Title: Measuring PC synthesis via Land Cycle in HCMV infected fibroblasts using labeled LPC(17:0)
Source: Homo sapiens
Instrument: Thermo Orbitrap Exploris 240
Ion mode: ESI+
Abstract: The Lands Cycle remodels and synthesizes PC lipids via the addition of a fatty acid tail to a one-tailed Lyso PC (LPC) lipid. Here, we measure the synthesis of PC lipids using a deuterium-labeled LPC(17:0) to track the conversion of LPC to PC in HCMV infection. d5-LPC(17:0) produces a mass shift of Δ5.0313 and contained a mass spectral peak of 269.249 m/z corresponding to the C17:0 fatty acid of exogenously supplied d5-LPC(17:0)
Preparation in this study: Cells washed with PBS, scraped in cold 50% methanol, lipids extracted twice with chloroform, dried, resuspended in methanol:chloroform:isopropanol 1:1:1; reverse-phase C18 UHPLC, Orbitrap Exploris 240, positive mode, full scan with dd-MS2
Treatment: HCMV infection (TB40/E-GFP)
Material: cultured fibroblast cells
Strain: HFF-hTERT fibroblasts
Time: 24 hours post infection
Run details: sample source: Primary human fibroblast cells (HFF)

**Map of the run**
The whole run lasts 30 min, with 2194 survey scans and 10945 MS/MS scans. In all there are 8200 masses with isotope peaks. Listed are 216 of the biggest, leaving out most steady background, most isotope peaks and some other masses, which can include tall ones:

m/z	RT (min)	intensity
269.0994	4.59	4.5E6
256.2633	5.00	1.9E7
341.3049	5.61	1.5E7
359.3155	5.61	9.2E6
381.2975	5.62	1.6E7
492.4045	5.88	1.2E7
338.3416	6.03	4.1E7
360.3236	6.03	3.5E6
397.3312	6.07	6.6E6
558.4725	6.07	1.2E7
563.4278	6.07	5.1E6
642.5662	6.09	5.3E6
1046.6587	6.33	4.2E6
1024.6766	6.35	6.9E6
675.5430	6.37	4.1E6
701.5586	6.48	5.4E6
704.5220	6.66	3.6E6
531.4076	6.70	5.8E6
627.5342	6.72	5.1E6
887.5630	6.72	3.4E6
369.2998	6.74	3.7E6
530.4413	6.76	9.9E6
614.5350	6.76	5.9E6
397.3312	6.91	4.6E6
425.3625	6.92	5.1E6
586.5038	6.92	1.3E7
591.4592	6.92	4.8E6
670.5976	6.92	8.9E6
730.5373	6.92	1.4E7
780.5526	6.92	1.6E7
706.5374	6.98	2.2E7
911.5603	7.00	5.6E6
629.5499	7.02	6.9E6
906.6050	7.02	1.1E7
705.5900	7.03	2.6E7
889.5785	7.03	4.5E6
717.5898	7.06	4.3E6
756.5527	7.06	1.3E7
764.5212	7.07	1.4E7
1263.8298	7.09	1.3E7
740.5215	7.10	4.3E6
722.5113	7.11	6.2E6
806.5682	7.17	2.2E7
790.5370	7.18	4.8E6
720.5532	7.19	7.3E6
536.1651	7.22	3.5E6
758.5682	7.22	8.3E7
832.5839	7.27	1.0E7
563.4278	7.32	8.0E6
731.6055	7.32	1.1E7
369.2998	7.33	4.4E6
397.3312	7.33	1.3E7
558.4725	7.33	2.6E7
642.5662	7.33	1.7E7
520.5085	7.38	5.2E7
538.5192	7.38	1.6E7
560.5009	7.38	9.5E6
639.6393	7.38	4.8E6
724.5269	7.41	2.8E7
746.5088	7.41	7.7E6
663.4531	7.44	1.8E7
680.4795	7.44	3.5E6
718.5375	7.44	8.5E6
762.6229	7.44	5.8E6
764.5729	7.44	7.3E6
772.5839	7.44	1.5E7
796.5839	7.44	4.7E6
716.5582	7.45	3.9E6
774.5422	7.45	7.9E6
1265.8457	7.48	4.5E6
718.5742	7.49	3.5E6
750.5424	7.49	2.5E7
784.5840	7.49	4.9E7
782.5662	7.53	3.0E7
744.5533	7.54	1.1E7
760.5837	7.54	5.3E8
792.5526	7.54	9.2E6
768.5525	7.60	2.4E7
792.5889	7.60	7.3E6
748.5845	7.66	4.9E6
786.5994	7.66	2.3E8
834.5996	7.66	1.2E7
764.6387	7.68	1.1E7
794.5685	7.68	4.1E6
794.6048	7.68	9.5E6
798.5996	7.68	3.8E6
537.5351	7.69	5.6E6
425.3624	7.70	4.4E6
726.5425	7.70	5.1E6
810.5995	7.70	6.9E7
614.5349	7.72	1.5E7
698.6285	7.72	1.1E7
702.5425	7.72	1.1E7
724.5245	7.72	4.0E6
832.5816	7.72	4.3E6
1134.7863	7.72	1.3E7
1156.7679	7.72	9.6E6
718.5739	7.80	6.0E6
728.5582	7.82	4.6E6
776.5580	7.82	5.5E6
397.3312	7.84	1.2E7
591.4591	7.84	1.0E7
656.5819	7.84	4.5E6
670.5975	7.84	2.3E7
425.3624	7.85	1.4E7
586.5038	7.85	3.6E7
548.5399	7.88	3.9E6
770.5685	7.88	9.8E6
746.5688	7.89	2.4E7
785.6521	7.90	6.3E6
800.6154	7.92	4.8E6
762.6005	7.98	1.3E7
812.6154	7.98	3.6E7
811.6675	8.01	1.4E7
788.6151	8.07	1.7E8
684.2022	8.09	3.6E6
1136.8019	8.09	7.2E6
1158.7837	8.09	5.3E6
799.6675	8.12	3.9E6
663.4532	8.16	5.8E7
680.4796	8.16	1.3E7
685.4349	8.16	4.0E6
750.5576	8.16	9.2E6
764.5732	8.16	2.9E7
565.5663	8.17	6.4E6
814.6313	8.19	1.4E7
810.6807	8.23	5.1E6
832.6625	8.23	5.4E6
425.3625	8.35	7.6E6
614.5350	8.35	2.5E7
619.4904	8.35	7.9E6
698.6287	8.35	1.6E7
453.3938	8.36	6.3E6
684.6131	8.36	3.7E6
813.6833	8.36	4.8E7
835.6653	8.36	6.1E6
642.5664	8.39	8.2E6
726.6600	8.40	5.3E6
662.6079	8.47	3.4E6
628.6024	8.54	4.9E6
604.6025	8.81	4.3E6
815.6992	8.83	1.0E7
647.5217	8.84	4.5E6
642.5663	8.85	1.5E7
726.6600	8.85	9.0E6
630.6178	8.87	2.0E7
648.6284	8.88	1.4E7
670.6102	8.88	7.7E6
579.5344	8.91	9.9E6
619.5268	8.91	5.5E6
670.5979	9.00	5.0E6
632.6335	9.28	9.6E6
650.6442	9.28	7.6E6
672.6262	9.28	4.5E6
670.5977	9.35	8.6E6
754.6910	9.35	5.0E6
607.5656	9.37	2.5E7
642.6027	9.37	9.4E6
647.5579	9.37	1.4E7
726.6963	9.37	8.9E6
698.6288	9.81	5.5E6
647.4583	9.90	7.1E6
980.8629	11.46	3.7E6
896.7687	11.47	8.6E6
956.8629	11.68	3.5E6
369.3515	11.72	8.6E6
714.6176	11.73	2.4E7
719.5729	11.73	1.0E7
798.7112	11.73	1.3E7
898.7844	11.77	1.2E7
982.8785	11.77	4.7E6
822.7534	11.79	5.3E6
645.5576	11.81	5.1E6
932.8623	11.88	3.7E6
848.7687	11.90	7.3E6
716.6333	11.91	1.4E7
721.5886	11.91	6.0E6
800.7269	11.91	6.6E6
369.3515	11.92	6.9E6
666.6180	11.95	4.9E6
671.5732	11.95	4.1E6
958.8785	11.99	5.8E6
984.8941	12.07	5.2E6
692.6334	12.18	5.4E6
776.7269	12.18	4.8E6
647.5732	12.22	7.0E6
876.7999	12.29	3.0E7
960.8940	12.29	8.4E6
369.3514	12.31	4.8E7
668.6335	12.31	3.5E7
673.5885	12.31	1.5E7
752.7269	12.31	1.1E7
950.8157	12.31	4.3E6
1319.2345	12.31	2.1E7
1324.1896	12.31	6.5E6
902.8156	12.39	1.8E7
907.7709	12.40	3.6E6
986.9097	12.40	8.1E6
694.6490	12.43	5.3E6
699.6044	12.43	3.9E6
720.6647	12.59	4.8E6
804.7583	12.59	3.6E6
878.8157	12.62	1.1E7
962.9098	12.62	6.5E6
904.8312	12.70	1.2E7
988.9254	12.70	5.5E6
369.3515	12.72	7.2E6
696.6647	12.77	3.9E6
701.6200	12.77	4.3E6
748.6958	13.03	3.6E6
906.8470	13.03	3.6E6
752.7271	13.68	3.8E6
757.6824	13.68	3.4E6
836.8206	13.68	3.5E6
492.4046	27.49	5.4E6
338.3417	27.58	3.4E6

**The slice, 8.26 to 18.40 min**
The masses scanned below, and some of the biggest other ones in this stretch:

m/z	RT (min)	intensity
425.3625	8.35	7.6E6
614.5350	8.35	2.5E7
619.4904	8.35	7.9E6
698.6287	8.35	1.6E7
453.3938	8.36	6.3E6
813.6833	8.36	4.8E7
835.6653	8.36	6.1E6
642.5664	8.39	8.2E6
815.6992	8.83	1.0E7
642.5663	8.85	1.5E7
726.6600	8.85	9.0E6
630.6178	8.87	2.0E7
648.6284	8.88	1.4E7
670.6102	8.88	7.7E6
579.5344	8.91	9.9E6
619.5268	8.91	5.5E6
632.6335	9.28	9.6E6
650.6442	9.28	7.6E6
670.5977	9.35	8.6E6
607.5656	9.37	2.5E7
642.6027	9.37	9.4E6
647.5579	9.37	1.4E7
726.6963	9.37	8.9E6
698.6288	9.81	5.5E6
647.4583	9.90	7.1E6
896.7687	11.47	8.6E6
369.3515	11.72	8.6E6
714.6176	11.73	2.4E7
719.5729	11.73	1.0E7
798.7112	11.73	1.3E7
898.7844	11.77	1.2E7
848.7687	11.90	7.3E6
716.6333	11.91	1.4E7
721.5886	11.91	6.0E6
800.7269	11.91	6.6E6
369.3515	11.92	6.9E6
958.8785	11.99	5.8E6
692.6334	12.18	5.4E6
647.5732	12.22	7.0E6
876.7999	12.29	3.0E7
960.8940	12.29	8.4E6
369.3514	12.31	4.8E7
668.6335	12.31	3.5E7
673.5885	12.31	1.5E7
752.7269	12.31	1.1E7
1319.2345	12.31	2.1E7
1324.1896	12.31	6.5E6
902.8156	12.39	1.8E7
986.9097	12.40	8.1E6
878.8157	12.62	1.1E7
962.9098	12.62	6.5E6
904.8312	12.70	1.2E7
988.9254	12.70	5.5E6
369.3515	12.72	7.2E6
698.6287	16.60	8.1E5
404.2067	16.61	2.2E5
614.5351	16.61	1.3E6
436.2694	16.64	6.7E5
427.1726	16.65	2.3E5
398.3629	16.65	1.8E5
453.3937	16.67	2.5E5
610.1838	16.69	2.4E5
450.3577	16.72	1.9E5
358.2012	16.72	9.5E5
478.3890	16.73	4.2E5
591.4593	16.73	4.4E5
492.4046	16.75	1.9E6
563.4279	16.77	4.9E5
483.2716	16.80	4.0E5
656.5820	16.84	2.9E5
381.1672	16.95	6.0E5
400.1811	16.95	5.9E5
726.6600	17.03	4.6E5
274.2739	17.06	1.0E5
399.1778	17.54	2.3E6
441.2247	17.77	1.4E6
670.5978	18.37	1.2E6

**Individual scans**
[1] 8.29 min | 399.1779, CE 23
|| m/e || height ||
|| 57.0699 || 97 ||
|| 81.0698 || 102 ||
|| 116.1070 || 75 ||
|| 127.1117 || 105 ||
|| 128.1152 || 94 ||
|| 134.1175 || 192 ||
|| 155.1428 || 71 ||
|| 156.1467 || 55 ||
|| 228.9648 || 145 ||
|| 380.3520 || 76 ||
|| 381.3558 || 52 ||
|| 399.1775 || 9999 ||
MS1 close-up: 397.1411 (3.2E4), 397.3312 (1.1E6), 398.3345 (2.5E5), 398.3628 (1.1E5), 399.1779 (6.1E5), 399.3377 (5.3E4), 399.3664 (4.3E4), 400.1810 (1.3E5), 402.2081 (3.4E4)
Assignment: Tentative composition C21H28NaO6+. Another ion of the same compound would help confirm this.

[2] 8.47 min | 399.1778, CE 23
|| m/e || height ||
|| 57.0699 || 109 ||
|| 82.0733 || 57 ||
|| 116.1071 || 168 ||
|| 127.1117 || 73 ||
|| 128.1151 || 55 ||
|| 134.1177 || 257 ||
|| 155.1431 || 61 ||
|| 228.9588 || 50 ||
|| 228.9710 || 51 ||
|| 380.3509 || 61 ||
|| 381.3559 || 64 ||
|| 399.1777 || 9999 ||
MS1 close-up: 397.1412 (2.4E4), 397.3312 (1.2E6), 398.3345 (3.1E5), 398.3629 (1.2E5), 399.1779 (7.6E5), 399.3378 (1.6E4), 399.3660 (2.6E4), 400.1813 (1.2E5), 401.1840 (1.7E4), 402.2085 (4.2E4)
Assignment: Tentative composition C21H28NaO6+. Another ion of the same compound would help confirm this.

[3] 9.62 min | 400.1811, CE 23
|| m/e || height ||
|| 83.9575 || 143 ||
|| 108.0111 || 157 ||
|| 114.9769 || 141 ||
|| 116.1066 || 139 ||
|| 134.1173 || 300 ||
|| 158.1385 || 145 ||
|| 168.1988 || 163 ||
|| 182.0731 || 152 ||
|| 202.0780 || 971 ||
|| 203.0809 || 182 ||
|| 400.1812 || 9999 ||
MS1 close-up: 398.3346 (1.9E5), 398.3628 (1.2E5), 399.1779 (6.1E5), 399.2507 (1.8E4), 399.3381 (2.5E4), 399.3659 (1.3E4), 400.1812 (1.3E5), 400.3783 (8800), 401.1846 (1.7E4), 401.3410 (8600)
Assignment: Ranked ion formulas (unconfirmed): C18H31N3O3PS+ 0.57. The first would be C18H30N3O3PS as [M+H]+.

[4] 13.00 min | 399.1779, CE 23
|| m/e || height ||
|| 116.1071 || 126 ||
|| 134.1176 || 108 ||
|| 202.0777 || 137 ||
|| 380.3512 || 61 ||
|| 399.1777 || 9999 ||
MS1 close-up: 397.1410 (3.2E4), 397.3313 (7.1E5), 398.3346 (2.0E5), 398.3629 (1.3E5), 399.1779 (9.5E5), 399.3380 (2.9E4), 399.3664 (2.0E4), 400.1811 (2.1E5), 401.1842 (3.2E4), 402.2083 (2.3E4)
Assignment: Tentative composition C21H28NaO6+. Another ion of the same compound would help confirm this.

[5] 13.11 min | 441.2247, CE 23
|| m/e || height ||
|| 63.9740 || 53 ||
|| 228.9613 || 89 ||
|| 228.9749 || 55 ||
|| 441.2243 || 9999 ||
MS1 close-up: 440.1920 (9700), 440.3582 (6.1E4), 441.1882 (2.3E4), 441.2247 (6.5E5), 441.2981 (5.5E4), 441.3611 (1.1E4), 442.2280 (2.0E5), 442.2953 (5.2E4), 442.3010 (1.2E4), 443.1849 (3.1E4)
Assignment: Tentative composition C24H34NaO6+. Another ion of the same compound would help confirm this.

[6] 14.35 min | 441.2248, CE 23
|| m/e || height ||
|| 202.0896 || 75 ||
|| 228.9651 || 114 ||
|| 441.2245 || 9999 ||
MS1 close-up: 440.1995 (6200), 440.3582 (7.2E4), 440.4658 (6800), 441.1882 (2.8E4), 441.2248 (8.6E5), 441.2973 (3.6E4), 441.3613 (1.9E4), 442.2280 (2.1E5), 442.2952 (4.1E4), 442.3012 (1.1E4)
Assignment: Tentative composition C24H34NaO6+. Another ion of the same compound would help confirm this.

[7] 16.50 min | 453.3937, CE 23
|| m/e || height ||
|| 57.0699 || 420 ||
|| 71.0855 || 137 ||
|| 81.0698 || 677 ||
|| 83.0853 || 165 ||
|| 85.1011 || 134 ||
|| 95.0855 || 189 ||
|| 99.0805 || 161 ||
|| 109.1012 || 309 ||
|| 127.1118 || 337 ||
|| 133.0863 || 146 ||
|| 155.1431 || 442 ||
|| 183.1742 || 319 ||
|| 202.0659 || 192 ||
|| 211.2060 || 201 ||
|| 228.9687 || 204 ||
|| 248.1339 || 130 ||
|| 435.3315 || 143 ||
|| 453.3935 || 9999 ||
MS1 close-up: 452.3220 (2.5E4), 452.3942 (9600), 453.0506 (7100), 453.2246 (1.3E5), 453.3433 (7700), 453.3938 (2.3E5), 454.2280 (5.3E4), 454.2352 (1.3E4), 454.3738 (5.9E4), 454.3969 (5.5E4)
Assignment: Tentative composition C28H53O4+.
Peak formulas, by exact mass:
57.0699 = C4H9+
71.0855 = C5H11+
81.0698 = C6H9+
83.0853 = C6H11+
85.1011 = C6H13+
95.0855 = C7H11+
99.0805 = C6H11O+
109.1012 = C8H13+
127.1118 = C8H15O+
155.1431 = C10H19O+
183.1742 = C12H23O+
211.2060 = C14H27O+
453.3935 = C28H53O4+ precursor

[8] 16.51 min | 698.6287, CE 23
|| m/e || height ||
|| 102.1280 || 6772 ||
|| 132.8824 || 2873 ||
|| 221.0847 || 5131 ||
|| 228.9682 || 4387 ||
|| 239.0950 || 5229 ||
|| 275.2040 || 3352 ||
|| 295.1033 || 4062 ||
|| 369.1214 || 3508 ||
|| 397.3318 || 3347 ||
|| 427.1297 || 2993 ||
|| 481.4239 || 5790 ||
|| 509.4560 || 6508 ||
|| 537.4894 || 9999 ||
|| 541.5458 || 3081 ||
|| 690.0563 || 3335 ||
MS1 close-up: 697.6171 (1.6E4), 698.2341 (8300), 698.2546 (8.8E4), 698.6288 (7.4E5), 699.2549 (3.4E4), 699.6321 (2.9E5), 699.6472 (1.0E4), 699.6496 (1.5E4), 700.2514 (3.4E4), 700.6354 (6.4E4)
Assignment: Composition C42H84NO6+; not identified further.

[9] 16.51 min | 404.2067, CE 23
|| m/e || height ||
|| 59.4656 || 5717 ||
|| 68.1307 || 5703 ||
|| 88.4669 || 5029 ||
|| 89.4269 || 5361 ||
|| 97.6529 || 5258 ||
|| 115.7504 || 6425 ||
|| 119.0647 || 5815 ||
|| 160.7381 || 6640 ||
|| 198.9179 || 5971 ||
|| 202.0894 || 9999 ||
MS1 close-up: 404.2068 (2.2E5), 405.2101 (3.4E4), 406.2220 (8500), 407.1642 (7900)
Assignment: Composition C22H30NO6+; not identified further. This scan alone may not settle the call. Some main peaks are unassigned, so the spectrum may be mixed.

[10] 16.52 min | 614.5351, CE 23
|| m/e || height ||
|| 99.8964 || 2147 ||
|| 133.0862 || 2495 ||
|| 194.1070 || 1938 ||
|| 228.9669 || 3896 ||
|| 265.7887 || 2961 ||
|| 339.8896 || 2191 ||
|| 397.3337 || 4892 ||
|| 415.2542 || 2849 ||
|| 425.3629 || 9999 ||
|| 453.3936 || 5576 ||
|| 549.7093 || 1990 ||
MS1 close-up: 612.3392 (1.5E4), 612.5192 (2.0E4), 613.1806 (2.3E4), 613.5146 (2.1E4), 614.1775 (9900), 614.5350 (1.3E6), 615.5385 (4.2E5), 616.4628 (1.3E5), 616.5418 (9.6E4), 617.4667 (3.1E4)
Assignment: Composition C36H72NO6+; not identified further. This scan alone may not settle the call.

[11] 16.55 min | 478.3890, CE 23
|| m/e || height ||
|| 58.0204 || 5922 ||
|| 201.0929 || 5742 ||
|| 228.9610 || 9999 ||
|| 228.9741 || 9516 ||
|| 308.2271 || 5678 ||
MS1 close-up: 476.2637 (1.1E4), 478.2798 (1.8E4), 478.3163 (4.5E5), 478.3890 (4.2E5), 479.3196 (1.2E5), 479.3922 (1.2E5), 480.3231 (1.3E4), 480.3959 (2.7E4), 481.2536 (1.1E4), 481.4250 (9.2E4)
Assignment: Tentative composition C29H52NO4+. Some main peaks are unassigned, so the spectrum may be mixed. The spectrum may be mixed.

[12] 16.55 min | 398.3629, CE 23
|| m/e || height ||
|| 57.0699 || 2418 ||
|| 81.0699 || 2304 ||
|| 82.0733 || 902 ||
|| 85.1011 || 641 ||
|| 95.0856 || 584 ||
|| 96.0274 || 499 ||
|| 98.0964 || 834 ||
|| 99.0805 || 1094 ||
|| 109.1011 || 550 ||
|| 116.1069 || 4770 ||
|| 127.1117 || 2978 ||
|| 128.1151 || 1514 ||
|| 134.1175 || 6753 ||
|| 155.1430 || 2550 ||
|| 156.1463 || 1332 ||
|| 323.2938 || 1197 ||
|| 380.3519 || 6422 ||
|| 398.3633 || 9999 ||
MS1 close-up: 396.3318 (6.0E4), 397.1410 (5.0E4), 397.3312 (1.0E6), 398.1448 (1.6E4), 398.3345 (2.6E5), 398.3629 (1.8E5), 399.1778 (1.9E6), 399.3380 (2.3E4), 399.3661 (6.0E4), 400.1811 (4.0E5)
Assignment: Tentatively the lipid FA 18:1 amide of diisopropanolamine (C24H47NO3, [M+H]+). (p = 0.57) The spectrum may be mixed.
Peak formulas, by exact mass:
57.0699 = C4H9+
81.0699 = C6H9+
85.1011 = C6H13+
95.0856 = C7H11+
98.0964 = C6H12N+
99.0805 = C6H11O+
109.1011 = C8H13+
116.1069 = C6H14NO+
127.1117 = C8H15O+
134.1175 = C6H16NO2+
155.1430 = C10H19O+
323.2938 = C21H39O2+ loss of C3H9NO
380.3519 = C24H46NO2+ loss of H2O
398.3633 = C24H48NO3+ precursor

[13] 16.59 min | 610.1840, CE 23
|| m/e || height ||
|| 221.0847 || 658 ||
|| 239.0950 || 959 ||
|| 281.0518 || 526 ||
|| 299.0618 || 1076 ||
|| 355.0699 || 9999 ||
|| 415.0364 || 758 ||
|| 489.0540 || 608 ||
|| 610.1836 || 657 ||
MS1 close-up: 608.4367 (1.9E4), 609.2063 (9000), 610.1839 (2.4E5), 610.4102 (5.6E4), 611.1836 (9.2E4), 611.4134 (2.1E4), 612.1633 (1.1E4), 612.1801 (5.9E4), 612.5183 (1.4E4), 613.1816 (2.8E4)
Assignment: Likely siloxane background ion. (p = 0.95)

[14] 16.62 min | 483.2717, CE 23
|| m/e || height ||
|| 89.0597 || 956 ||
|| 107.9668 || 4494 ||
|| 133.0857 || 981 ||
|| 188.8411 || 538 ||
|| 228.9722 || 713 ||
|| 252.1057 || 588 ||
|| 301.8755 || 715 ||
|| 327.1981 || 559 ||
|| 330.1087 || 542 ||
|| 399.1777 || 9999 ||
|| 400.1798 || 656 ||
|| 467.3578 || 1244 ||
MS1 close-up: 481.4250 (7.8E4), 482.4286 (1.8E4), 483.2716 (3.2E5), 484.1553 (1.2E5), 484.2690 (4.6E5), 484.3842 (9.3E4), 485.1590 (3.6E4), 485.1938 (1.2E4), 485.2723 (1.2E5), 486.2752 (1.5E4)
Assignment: Unknown.

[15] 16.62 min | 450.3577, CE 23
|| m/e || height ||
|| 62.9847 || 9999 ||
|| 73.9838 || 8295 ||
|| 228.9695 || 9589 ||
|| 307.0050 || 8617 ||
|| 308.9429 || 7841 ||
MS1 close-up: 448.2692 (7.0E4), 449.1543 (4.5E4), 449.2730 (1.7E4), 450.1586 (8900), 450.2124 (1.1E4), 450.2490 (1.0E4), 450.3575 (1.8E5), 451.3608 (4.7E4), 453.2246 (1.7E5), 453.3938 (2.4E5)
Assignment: Tentative composition C27H48NO4+. Some main peaks are unassigned, so the spectrum may be mixed.

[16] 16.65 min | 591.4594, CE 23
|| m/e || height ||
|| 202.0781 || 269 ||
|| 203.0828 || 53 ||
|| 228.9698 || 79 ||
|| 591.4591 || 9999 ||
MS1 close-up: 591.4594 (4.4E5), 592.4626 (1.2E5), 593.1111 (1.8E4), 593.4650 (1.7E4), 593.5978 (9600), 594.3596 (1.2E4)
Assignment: Tentative composition C34H64NaO6+. This scan alone may not settle the call.

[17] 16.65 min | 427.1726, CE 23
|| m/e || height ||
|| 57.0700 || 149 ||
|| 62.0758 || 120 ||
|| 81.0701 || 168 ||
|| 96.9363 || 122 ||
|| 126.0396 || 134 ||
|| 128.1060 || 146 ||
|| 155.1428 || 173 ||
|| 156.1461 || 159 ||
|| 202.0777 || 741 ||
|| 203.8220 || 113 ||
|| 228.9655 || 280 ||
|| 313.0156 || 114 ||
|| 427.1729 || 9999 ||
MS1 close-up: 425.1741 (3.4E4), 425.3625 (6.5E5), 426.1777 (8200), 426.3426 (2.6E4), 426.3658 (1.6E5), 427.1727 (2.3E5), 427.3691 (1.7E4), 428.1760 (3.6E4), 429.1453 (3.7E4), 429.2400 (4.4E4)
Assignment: Tentative composition C22H28NaO7+. Another ion of the same compound would help confirm this. (p = 0.64).
Peak formulas, by exact mass:
57.0700 = C4H9+
81.0701 = C6H9+
155.1428 = C10H19O+
202.0777 = C16H10+•
427.1729 = C22H28NaO7+ precursor

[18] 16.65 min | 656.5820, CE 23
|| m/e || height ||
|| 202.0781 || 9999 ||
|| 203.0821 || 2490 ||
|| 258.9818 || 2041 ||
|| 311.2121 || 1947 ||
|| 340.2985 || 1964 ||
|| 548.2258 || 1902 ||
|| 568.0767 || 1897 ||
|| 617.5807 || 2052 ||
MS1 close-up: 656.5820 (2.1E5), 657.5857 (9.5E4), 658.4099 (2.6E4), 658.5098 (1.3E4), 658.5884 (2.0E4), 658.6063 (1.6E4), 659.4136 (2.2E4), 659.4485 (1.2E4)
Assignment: Tentative composition C39H78NO6+. This scan alone may not settle the call.

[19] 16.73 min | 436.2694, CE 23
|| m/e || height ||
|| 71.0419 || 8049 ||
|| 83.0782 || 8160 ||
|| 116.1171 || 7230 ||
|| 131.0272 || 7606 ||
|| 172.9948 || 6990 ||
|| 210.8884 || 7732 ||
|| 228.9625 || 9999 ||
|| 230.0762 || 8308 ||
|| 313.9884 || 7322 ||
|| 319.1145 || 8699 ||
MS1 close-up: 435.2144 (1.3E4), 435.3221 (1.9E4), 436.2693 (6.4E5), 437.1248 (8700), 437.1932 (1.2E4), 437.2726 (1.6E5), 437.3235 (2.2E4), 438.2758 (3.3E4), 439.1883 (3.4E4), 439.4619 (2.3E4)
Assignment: Tentative composition C24H38NO6+. This scan alone may not settle the call. Some main peaks are unassigned, so the spectrum may be mixed.

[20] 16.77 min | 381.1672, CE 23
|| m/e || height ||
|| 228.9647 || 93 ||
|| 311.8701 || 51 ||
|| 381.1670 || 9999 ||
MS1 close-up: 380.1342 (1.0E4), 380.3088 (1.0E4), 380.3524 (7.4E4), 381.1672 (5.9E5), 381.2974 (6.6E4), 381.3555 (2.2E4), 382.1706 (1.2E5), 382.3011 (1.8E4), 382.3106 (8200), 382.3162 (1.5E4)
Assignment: Tentative composition C21H26NaO5+. Another ion of the same compound would help confirm this.

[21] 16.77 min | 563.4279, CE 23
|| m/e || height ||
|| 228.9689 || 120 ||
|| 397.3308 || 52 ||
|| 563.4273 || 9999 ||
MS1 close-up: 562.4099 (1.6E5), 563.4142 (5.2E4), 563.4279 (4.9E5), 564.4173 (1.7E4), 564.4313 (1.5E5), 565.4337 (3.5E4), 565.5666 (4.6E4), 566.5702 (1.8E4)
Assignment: Tentative composition C32H60NaO6+.

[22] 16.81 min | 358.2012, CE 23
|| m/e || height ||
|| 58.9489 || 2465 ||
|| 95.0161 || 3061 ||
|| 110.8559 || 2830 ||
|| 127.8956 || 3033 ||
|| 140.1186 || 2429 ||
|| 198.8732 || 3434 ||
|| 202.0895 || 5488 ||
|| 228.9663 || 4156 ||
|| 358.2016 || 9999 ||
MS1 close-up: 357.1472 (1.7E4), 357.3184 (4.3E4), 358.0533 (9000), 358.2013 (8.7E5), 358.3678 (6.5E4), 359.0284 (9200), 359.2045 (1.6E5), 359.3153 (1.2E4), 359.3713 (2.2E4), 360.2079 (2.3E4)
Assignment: Tentative composition C21H28NO4+. This scan alone may not settle the call.

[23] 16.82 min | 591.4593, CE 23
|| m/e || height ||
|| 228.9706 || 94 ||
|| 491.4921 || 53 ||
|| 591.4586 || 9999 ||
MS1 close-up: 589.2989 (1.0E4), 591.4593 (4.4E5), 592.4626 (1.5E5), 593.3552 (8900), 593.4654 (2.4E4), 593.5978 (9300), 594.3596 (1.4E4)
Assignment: Tentative composition C34H64NaO6+. This scan alone may not settle the call.

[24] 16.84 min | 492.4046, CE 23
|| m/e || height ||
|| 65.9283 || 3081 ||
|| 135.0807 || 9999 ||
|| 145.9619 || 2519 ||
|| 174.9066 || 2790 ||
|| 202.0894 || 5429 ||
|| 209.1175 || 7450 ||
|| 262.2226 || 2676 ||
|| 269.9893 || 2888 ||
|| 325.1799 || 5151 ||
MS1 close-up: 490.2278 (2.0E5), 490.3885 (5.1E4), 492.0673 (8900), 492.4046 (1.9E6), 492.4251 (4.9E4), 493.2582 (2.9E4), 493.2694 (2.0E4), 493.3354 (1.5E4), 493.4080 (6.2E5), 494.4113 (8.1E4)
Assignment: Tentative composition C30H54NO4+. This scan alone may not settle the call. Some main peaks are unassigned, so the spectrum may be mixed.

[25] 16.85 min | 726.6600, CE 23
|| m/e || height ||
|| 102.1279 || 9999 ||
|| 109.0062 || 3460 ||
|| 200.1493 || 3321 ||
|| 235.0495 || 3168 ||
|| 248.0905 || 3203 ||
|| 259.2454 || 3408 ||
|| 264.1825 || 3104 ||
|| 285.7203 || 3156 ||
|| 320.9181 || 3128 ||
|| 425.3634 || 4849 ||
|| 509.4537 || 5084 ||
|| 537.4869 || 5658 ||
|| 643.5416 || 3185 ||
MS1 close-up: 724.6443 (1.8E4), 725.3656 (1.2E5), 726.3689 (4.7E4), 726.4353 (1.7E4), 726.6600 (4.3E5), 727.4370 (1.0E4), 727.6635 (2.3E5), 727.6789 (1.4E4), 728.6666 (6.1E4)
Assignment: Composition C44H88NO6+; not identified further.

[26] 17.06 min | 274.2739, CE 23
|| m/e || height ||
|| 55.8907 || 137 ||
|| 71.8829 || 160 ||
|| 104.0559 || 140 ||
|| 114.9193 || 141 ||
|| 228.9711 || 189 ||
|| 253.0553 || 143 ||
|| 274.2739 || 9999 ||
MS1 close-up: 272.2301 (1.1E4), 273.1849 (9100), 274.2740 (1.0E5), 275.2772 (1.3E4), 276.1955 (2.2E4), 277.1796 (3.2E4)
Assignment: Tentative composition C16H36NO2+.

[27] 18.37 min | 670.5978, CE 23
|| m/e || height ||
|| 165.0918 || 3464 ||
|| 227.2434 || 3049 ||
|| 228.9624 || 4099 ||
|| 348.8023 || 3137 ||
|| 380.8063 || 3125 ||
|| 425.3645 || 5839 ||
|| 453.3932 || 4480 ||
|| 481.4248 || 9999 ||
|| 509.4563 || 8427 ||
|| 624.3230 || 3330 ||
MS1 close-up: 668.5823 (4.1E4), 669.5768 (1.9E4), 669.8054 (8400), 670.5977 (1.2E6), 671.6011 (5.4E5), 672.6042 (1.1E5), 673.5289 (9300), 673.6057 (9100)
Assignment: Likely formula C40H76O6 ([M+NH4]+, ion C40H80NO6+). (p = 0.96).
Peak formulas, by exact mass:
165.0918 = C10H13O2+
453.3932 = C28H53O4+
481.4248 = C30H57O4+
509.4563 = C32H61O4+

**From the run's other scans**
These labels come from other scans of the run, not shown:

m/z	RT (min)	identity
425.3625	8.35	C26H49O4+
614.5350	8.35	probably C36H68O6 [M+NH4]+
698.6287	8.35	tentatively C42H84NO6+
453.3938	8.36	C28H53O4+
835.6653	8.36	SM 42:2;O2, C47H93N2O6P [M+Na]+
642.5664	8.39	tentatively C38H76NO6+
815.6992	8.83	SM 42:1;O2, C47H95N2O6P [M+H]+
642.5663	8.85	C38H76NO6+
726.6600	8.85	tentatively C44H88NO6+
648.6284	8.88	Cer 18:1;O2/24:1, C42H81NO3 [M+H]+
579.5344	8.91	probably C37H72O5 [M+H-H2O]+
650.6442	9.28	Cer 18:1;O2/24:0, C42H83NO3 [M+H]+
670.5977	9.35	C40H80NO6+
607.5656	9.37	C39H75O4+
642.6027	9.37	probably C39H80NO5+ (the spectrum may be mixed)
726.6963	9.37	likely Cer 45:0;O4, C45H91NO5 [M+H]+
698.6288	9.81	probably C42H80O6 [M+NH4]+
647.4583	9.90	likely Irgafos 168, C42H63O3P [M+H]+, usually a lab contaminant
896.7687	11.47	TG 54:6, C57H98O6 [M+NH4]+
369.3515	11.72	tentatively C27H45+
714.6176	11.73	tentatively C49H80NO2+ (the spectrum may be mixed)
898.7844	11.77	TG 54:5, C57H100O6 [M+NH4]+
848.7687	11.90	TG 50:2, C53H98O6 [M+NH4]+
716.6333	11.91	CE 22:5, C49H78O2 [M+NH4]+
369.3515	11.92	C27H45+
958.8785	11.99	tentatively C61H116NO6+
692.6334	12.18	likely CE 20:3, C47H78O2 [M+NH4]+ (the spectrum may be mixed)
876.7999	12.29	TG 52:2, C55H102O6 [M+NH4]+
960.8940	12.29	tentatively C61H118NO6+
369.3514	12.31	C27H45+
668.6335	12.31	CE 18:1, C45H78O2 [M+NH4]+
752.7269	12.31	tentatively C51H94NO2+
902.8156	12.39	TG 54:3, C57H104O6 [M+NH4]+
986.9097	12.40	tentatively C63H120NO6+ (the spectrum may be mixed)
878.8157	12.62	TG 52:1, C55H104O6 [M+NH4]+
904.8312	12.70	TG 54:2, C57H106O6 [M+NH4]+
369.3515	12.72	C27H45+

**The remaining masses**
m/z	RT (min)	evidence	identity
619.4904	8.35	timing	probably [M+Na]+ of the molecule that gives 614.5350 (C36H68O6)
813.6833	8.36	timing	probably [M+H]+ of the molecule that gives 835.6653 (SM 42:2;O2)
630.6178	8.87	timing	probably [M+H-H2O]+ of the molecule that gives 648.6284 (Cer 18:1;O2/24:1)
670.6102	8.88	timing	probably [M+Na]+ of the molecule that gives 648.6284 (Cer 18:1;O2/24:1)
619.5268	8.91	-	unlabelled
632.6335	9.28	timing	probably [M+H-H2O]+ of the molecule that gives 650.6442 (Cer 18:1;O2/24:0)
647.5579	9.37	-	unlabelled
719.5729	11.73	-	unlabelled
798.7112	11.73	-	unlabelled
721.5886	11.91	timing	probably [M+Na]+ of the molecule that gives 716.6333 (CE 22:5)
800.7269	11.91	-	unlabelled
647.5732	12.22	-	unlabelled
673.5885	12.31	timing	probably [M+Na]+ of the molecule that gives 668.6335 (CE 18:1)
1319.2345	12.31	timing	probably [2M+NH4]+ of the molecule that gives 668.6335 (CE 18:1)
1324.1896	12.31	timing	probably [2M+Na]+ of the molecule that gives 668.6335 (CE 18:1)
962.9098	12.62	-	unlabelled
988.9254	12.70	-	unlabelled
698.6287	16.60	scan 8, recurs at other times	probably C42H84NO6+ (perhaps background, or a peak's tail)
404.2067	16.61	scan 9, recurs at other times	probably C22H30NO6+ (the spectrum may be mixed) (perhaps background, or a peak's tail)
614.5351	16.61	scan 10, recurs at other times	probably C36H72NO6+ (perhaps background, or a peak's tail)
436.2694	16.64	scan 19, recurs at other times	tentatively C24H38NO6+ (the spectrum may be mixed) (perhaps background, or a peak's tail)
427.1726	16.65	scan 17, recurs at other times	tentatively C22H28NaO7+ (perhaps background, or a peak's tail)
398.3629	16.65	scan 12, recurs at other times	tentatively FA 18:1 amide of diisopropanolamine, C24H47NO3 [M+H]+ (the spectrum may be mixed), usually a lab contaminant (perhaps background, or a peak's tail)
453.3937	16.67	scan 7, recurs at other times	tentatively C28H53O4+ (perhaps background, or a peak's tail)
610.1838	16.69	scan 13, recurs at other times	probably a siloxane background ion (perhaps background, or a peak's tail)
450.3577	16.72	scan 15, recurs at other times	tentatively C27H48NO4+ (the spectrum may be mixed) (perhaps background, or a peak's tail)
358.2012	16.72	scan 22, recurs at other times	tentatively C21H28NO4+ (perhaps background, or a peak's tail)
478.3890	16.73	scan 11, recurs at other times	tentatively C29H52NO4+ (the spectrum may be mixed) (perhaps background, or a peak's tail)
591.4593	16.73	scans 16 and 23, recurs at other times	tentatively C34H64NaO6+ (perhaps background, or a peak's tail)
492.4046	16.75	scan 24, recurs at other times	tentatively C30H54NO4+ (the spectrum may be mixed) (perhaps background, or a peak's tail)
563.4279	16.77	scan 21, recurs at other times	tentatively C32H60NaO6+ (perhaps background, or a peak's tail)
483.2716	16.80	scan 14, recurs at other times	unlabelled (perhaps background, or a peak's tail)
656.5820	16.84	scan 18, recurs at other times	tentatively C39H78NO6+ (perhaps background, or a peak's tail)
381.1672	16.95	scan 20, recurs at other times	tentatively C21H26NaO5+ (perhaps background, or a peak's tail)
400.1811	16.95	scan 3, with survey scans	probably an isotope peak of 399.1778
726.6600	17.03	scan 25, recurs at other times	probably C44H88NO6+ (perhaps background, or a peak's tail)
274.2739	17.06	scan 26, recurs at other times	tentatively C16H36NO2+ (perhaps background, or a peak's tail)
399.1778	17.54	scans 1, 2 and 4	tentatively C21H28NaO6+
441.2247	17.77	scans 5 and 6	tentatively C24H34NaO6+
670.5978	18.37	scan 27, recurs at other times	probably C40H76O6 [M+NH4]+ (perhaps background, or a peak's tail)

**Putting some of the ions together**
- At 8.35 min, 2 masses probably come from one molecule, C36H68O6: 614.5350 [M+NH4]+ and 619.4904 [M+Na]+.
- At 8.36 min, 2 masses probably come from one molecule, SM 42:2;O2 (C47H93N2O6P): 835.6653 [M+Na]+ and 813.6833 [M+H]+.
- At 8.88 min, 3 masses probably come from one molecule, Cer 18:1;O2/24:1 (C42H81NO3): 648.6284 [M+H]+, 670.6102 [M+Na]+ and 630.6178 [M+H-H2O]+.
- At 9.28 min, 2 masses probably come from one molecule, Cer 18:1;O2/24:0 (C42H83NO3): 650.6442 [M+H]+ and 632.6335 [M+H-H2O]+.
- At 11.91 min, 2 masses probably come from one molecule, CE 22:5 (C49H78O2): 716.6333 [M+NH4]+ and 721.5886 [M+Na]+.
- At 12.31 min, 4 masses probably come from one molecule, CE 18:1 (C45H78O2): 668.6335 [M+NH4]+, 673.5885 [M+Na]+, 1324.1896 [2M+Na]+ and 1319.2345 [2M+NH4]+.